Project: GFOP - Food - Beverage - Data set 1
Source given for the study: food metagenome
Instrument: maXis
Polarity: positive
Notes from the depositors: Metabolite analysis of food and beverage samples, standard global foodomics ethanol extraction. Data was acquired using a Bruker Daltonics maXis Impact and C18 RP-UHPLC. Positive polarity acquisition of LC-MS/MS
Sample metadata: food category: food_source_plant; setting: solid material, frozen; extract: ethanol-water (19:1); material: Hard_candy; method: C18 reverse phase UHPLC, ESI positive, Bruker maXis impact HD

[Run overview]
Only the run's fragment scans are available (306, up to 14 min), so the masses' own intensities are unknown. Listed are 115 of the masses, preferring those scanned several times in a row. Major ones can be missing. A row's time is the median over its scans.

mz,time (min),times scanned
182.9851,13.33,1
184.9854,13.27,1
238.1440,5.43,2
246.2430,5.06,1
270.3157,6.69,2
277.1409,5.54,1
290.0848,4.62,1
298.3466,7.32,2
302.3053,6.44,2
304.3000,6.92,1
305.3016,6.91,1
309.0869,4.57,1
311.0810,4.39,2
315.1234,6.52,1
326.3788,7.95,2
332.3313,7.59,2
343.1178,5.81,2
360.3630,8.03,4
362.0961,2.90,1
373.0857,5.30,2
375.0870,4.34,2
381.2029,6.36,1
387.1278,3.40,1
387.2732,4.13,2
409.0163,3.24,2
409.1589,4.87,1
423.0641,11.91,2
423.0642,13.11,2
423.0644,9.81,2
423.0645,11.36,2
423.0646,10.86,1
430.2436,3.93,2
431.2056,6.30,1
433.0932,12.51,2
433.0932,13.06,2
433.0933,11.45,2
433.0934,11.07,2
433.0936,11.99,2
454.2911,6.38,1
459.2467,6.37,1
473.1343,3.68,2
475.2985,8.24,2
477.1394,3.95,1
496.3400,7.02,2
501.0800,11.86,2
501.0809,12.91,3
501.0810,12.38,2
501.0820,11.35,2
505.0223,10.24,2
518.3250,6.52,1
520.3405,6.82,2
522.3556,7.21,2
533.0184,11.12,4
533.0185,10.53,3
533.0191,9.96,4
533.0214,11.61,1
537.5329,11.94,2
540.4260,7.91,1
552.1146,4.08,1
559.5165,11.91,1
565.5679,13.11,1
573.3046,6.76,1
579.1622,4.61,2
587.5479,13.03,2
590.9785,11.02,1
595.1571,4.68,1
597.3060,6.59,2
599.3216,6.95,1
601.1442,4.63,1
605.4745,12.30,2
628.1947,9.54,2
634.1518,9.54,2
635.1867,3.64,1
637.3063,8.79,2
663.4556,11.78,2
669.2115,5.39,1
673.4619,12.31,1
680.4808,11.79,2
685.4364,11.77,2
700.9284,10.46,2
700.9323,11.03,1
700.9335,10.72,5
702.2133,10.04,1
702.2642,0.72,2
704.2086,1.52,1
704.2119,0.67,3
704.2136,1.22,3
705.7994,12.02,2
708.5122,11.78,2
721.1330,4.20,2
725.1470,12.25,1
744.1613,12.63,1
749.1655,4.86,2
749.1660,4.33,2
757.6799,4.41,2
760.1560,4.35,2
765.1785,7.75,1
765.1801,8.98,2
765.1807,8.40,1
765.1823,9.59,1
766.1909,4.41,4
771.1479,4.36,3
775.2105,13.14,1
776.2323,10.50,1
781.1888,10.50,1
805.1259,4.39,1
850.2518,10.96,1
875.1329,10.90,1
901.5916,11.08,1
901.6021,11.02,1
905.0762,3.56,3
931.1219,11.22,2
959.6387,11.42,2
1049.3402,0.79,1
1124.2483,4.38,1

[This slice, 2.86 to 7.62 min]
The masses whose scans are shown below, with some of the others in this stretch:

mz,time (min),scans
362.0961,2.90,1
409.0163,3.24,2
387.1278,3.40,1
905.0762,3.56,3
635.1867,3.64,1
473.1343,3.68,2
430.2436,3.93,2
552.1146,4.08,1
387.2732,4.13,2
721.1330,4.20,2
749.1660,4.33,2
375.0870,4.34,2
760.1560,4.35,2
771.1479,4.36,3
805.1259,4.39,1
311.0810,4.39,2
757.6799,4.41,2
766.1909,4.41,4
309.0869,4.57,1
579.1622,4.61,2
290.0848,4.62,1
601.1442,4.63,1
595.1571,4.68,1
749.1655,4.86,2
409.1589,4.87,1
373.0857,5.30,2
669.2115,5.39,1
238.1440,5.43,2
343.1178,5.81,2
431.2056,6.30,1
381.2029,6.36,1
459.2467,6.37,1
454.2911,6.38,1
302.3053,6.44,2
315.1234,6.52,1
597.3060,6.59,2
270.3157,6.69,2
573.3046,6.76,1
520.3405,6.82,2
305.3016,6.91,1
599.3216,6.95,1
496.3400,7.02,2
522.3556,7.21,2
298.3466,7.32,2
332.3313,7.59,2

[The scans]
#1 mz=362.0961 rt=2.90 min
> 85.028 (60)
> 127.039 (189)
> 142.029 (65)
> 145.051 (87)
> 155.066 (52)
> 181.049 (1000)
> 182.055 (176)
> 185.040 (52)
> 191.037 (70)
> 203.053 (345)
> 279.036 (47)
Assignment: Small ions: 127.039 C6H7O3+, 85.028 C4H5O2+. Tentative formulas, best first: C14H17N3NaO7+ 0.31. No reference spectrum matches.

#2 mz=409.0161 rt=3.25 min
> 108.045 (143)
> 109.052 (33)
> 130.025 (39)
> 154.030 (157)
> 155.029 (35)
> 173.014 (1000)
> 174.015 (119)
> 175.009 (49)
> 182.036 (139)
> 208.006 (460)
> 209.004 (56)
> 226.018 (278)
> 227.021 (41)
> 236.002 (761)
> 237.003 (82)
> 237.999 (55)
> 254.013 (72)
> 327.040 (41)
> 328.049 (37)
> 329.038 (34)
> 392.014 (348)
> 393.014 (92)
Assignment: Formula C16H12N2O7S2, ion [M+H]+. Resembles Food Yellow 3 free acid (OS(=O)(=O)c1ccc2c(N=Nc3ccc(S(=O)(=O)O)cc3)c(O)ccc2c1) but not peak for peak; possibly an isomer.
Peak formulas, by exact mass:
- 392.014 C16H12N2O6S2+•
- 236.002 C10H6NO4S+
- 208.006 C9H6NO3S+
- 173.014 C6H7NO3S+•
- 108.045 C6H6NO+

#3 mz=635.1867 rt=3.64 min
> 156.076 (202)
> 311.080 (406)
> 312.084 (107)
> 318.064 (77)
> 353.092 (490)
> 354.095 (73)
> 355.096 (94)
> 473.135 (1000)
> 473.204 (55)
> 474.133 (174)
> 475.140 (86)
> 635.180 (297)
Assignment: Likely COc1cc(NS(=O)(=O)c2ccc(NC3OC(CO)C(OC4OC(CO)C(O)C(O)C4O)C(O)C3O)cc2)nc(OC)n1 or a close isomer (C24H34N4O14S, [M+H]+). Confidence 0.72.
Peak formulas, by exact mass:
- 635.180 precursor
- 474.133 C22H24N3O7S+
- 473.135 C18H25N4O9S+
- 318.064 C12H16NO7S+
- 156.076 C6H10N3O2+

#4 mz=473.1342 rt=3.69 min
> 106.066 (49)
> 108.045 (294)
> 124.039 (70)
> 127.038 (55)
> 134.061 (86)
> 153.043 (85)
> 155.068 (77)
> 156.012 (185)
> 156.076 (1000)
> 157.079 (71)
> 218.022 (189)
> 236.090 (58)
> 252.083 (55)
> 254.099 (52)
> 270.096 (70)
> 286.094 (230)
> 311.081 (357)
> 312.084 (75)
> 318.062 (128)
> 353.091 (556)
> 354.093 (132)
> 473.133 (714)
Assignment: Likely formula C18H24N4O9S ([M+H]+, ion C18H25N4O9S+). Confidence 0.98.
Chance of each structure for C18H24N4O9S [M+H]+:
- 0.18 COc1cc(NS(=O)(=O)c2ccc(NC3OC(CO)C(O)C(O)C3O)cc2)nc(OC)n1 (in silico)
- 0.82 none of these
Peak formulas, by exact mass:
- 473.133 precursor
- 318.062 C15H12NO7+
- 311.081 C12H15N4O4S+
- 252.083 C7H14N3O7+
- 156.076 C6H10N3O2+
- 156.012 C6H6NO2S+
- 134.061 C8H8NO+
- 127.038 C6H7O3+
- 124.039 C6H6NO2+
- 108.045 C6H6NO+
- 106.066 C7H8N+

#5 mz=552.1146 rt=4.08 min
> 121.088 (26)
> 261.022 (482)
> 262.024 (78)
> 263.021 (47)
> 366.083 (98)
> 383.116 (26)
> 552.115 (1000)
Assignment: Tentative formulas, best first: C24H26NO12S+ 0.15. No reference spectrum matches.

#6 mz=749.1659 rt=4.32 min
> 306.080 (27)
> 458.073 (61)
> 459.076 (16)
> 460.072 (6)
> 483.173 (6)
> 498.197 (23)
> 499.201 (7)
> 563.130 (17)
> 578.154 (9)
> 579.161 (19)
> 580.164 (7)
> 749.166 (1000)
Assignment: Composition C37H37N2O9S3+; not identified further. Confidence 1.00.
Peak formulas, by exact mass:
- 749.166 precursor
- 578.154 C27H32NO9S2+
- 498.197 C27H32NO6S+
- 483.173 C29H27N2O3S+
- 306.080 C15H16NO4S+

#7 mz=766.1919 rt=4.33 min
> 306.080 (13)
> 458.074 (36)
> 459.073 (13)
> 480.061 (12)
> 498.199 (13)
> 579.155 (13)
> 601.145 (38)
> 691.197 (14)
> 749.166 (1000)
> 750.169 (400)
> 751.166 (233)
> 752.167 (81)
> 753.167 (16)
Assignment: Composition C37H40N3O9S3+; not identified further. This ion alone may not settle the call. Confidence 0.90.
Peak formulas, by exact mass:
- 751.166 C36H37N3O9S3+•
- 749.166 C37H37N2O9S3+

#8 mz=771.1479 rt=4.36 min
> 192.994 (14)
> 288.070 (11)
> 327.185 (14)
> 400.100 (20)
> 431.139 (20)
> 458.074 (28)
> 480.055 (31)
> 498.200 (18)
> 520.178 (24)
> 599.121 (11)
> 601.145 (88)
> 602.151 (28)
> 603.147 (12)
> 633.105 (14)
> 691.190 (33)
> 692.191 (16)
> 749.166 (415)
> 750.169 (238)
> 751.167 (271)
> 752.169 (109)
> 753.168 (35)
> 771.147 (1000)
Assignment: Composition C37H36N2NaO9S3+; not identified further. This ion alone may not settle the call. Much of the strong signal is not assigned to this ion.

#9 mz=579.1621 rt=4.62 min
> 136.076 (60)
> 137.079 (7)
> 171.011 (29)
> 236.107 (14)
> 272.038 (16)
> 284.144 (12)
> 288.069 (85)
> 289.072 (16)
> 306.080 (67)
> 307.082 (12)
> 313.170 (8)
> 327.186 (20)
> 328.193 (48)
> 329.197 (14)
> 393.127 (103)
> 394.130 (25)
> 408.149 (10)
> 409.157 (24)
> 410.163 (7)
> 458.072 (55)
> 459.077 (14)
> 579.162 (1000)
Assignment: Composition C30H31N2O6S2+; not identified further. Confidence 0.93. Class: Benzene and substituted derivatives.
Peak formulas, by exact mass:
- 579.162 precursor
- 408.149 C20H26NO6S+
- 393.127 C22H21N2O3S+
- 328.193 C20H26NO3+
- 327.186 C23H23N2+
- 306.080 C15H16NO4S+
- 288.069 C15H14NO3S+
- 284.144 C21H18N+
- 272.038 C14H10NO3S+
- 236.107 C16H14NO+
- 171.011 C7H7O3S+
- 136.076 C8H10NO+

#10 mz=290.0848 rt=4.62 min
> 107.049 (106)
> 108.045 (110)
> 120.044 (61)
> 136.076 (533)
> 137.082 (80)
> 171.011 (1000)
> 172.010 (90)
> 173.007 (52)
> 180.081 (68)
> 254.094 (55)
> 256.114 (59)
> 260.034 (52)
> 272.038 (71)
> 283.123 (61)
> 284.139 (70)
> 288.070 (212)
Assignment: Best ion formula, uncertain: C15H16NO3S+. Confidence 0.76.
Peak formulas, by exact mass:
- 180.081 C13H10N+
- 171.011 C7H7O3S+
- 136.076 C8H10NO+
- 120.044 C7H6NO+
- 108.045 C6H6NO+
- 107.049 C7H7O+

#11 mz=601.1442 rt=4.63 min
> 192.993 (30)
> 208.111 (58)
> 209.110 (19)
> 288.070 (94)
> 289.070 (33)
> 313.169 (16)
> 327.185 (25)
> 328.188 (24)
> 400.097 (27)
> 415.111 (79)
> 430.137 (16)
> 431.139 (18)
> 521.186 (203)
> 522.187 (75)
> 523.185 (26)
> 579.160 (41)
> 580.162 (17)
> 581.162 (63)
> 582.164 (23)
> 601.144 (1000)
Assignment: Likely formula C30H30N2O6S2 ([M+Na]+, ion C30H30N2NaO6S2+). This ion alone may not settle the call. Confidence 0.81.
Peak formulas, by exact mass:
- 601.144 precursor
- 523.185 C29H28N2NaO6+
- 521.186 C30H30N2NaO3S+
- 209.110 C11H17N2S+
- 192.993 C7H6NaO3S+

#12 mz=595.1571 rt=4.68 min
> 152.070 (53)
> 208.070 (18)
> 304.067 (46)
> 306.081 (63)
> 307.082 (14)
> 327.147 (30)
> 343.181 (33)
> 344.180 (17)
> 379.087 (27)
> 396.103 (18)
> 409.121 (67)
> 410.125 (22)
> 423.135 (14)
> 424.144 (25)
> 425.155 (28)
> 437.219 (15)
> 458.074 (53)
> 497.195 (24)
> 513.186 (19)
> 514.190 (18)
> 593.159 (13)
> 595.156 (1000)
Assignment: Likely formula C30H30N2O7S2 ([M+H]+, ion C30H31N2O7S2+). Confidence 0.75.
Chance of each structure:
- 0.39 CCNc1ccc(C(=C2C=CC(=O)C=C2S(=O)(=O)O)c2ccc(N(CC)Cc3cccc(S(=O)(=O)O)c3)cc2)cc1 as [M+H]+
- 0.10 CCNc1ccc(C(=C2C=CC(=O)C=C2S(=O)(=O)O)c2ccc(N(CC)Cc3cccc([S+](=O)(O)O)c3)cc2)cc1 as [M]+
- 0.04 CCNc1ccc(C(=C2C=CC(=O)C=C2S(=O)(=O)O)c2ccc(N(CC)Cc3ccc([S+](=O)(O)O)cc3)cc2)cc1 as [M]+
- 0.47 none of these
Peak formulas, by exact mass:
- 595.156 precursor
- 513.186 C30H29N2O4S+
- 458.074 C22H20NO6S2+
- 424.144 C20H26NO7S+
- 423.135 C26H19N2O4+
- 343.181 C23H23N2O+
- 306.081 C12H20NO4S2+
- 304.067 C12H18NO4S2+
- 152.070 C8H10NO2+

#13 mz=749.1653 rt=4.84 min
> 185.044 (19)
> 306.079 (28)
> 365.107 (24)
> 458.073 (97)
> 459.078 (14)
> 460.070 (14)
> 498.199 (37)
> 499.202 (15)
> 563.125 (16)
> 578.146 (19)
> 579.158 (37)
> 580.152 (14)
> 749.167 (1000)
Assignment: Composition C37H37N2O9S3+; not identified further. Confidence 1.00.
Peak formulas, by exact mass:
- 749.167 precursor
- 306.079 C15H16NO4S+
- 185.044 C8H9O5+

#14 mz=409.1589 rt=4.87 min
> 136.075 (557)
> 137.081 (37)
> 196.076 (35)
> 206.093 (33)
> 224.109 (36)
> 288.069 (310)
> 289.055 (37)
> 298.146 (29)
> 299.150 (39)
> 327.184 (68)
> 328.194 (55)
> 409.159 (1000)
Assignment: Tentative formulas, best first: C23H25N2O3S+ 0.61. The first would be C23H24N2O3S as [M+H]+. Assuming C23H25N2O3S+: assigned product ions: 327.184 C23H23N2+, 288.069 C15H14NO3S+, 224.109 C12H18NOS+, 196.076 C13H10NO+, 136.075 C8H10NO+. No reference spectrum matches.

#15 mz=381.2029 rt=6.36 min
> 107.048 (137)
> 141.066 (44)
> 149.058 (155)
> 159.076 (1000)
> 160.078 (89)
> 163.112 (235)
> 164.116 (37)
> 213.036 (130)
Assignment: Likely formula C19H28N2O6 ([M+H]+, ion C19H29N2O6+). Confidence 0.74.
Peak formulas, by exact mass:
- 163.112 C11H15O+
- 159.076 C6H11N2O3+
- 141.066 C6H9N2O2+

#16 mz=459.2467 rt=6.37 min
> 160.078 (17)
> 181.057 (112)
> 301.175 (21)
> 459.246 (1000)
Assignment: Composition C23H36N2NaO6+; not identified further. This ion alone may not settle the call.

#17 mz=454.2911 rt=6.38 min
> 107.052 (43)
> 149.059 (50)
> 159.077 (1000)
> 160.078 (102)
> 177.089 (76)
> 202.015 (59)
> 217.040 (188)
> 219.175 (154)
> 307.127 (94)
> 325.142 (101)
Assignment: Likely formula C23H36N2O6 ([M+NH4]+, ion C23H40N3O6+). Confidence 0.94.
Chance of each structure for C23H36N2O6 [M+NH4]+:
- 0.23 CC(C)(C)c1cc(CCC(=O)OCCNC(=O)C(=O)NCCO)cc(C(C)(C)C)c1O (in silico)
- 0.77 none of these
Peak formulas, by exact mass:
- 219.175 C15H23O+
- 159.077 C6H11N2O3+
- 149.059 C9H9O2+

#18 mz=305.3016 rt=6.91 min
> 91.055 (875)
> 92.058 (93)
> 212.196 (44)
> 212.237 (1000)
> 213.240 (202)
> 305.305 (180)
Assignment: Likely Benzododecinium, CCCCCCCCCCCC[N+](C)(C)Cc1ccccc1 or a close isomer (C21H38N, [M]+). Confidence 0.87. Class: Benzene and substituted derivatives. The selected precursor is its M+1 isotope peak.

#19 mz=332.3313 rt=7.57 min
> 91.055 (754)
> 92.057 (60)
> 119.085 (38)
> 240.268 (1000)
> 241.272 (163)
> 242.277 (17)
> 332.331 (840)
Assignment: Composition C23H42N+; not identified further. Confidence 1.00.
Peak formulas, by exact mass:
- 332.331 precursor
- 240.268 C16H34N+
- 91.055 C7H7+

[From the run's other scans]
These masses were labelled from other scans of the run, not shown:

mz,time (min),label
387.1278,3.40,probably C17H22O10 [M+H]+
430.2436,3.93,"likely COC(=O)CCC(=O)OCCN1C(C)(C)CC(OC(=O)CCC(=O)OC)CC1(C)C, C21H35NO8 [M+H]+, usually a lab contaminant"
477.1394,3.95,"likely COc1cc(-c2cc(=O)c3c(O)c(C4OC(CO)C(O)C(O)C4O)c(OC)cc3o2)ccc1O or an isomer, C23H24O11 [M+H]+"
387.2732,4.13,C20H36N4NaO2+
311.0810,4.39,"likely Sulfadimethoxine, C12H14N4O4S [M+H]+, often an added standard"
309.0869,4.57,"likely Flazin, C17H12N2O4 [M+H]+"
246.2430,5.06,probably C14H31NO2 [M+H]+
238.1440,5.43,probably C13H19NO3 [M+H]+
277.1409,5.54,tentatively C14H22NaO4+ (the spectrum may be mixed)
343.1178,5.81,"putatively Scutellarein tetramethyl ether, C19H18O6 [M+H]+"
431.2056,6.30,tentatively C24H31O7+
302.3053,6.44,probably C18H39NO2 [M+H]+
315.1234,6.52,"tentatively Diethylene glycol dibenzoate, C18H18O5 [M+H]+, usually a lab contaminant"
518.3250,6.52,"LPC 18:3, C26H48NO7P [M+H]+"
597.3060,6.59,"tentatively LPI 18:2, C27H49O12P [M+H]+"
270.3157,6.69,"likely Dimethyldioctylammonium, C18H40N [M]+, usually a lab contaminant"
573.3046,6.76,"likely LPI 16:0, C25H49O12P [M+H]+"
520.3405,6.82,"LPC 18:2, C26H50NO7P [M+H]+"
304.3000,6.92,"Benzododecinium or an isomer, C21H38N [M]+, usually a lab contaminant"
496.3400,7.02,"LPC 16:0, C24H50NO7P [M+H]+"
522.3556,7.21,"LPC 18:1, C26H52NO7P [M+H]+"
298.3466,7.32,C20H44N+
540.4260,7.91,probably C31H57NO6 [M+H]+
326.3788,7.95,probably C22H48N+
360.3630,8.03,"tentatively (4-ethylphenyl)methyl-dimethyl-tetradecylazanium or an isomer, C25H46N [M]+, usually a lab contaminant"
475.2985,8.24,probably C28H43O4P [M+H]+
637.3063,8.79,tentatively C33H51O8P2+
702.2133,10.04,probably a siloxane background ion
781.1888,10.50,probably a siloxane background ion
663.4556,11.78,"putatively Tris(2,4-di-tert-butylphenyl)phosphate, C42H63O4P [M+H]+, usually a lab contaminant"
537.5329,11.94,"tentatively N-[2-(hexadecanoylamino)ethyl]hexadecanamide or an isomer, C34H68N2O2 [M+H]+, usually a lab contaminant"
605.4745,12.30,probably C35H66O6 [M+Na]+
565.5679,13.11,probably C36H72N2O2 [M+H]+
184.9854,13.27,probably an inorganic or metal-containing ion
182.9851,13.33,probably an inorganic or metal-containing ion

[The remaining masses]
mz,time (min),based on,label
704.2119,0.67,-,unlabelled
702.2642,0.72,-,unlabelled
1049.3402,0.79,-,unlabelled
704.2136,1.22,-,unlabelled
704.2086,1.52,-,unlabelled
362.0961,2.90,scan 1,unlabelled
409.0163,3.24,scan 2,"tentatively Food Yellow 3 free acid or an isomer, C16H12N2O7S2 [M+H]+"
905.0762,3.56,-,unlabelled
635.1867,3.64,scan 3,"likely COc1cc(NS(=O)(=O)c2ccc(NC3OC(CO)C(OC4OC(CO)C(O)C(O)C4O)C(O)C3O)cc2)nc(OC)n1 or an isomer, C24H34N4O14S [M+H]+"
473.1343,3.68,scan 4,probably C18H24N4O9S [M+H]+
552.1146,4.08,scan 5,unlabelled
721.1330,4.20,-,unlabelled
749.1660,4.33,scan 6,C37H37N2O9S3+
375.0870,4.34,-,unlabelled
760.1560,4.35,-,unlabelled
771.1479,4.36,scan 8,probably C37H36N2NaO9S3+ (the spectrum may be mixed)
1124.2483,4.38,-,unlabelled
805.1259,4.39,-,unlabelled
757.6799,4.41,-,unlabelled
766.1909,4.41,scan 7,probably C37H40N3O9S3+
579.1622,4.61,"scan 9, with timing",probably [M+H]+ of the molecule that gives 601.1442 (C30H30N2O6S2)
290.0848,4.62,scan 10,tentatively C15H16NO3S+
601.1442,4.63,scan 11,probably C30H30N2O6S2 [M+Na]+
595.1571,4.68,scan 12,probably C30H30N2O7S2 [M+H]+
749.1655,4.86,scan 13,C37H37N2O9S3+
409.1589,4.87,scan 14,unlabelled
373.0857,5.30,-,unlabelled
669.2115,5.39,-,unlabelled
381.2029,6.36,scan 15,probably C19H28N2O6 [M+H]+
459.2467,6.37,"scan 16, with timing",probably [M+Na]+ of the molecule that gives 454.2911 (C23H36N2O6)
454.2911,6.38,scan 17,probably C23H36N2O6 [M+NH4]+
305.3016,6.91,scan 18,perhaps an isotope peak of C21H38N+
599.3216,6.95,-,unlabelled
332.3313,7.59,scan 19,C23H42N+
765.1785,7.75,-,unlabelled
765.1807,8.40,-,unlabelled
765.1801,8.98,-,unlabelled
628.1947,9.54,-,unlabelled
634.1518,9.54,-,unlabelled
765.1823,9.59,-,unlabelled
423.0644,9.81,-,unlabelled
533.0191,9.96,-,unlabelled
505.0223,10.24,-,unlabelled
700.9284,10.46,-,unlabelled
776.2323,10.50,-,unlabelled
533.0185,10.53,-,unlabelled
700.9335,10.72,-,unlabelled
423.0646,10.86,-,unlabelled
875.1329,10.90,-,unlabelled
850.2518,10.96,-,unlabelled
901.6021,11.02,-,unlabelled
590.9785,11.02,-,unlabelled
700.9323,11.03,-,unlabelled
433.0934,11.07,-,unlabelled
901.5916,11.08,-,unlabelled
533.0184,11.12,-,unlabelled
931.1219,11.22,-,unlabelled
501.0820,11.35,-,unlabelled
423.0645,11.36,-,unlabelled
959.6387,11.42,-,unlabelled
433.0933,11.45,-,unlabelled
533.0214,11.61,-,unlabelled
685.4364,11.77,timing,"probably [M+Na]+ of the molecule that gives 663.4556 (putatively Tris(2,4-di-tert-butylphenyl)phosphate), usually a lab contaminant"
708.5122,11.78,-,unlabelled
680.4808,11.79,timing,"probably [M+NH4]+ of the molecule that gives 663.4556 (putatively Tris(2,4-di-tert-butylphenyl)phosphate), usually a lab contaminant"
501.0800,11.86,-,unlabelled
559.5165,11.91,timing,"probably [M+Na]+ of the molecule that gives 537.5329 (tentatively N-[2-(hexadecanoylamino)ethyl]hexadecanamide or an isomer), usually a lab contaminant"
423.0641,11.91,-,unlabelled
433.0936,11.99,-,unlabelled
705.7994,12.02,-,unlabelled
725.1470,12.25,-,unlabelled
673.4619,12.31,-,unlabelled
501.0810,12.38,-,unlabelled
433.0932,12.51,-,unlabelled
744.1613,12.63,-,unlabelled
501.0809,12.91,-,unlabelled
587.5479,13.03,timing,probably [M+Na]+ of the molecule that gives 565.5679 (C36H72N2O2)
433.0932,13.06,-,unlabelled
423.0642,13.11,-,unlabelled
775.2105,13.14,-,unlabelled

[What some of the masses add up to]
- At 4.63 min, 2 masses probably come from one molecule, C30H30N2O6S2: 601.1442 [M+Na]+ and 579.1622 [M+H]+.
- At 6.38 min, 2 masses probably come from one molecule, C23H36N2O6: 454.2911 [M+NH4]+ and 459.2467 [M+Na]+.
- At 11.78 min, 3 masses probably come from one molecule, putatively Tris(2,4-di-tert-butylphenyl)phosphate (C42H63O4P), usually a lab contaminant: 663.4556 [M+H]+, 685.4364 [M+Na]+ and 680.4808 [M+NH4]+.
- At 11.94 min, 2 masses probably come from one molecule, tentatively N-[2-(hexadecanoylamino)ethyl]hexadecanamide or an isomer (C34H68N2O2), usually a lab contaminant: 537.5329 [M+H]+ and 559.5165 [M+Na]+.
- At 13.11 min, 2 masses probably come from one molecule, C36H72N2O2: 565.5679 [M+H]+ and 587.5479 [M+Na]+.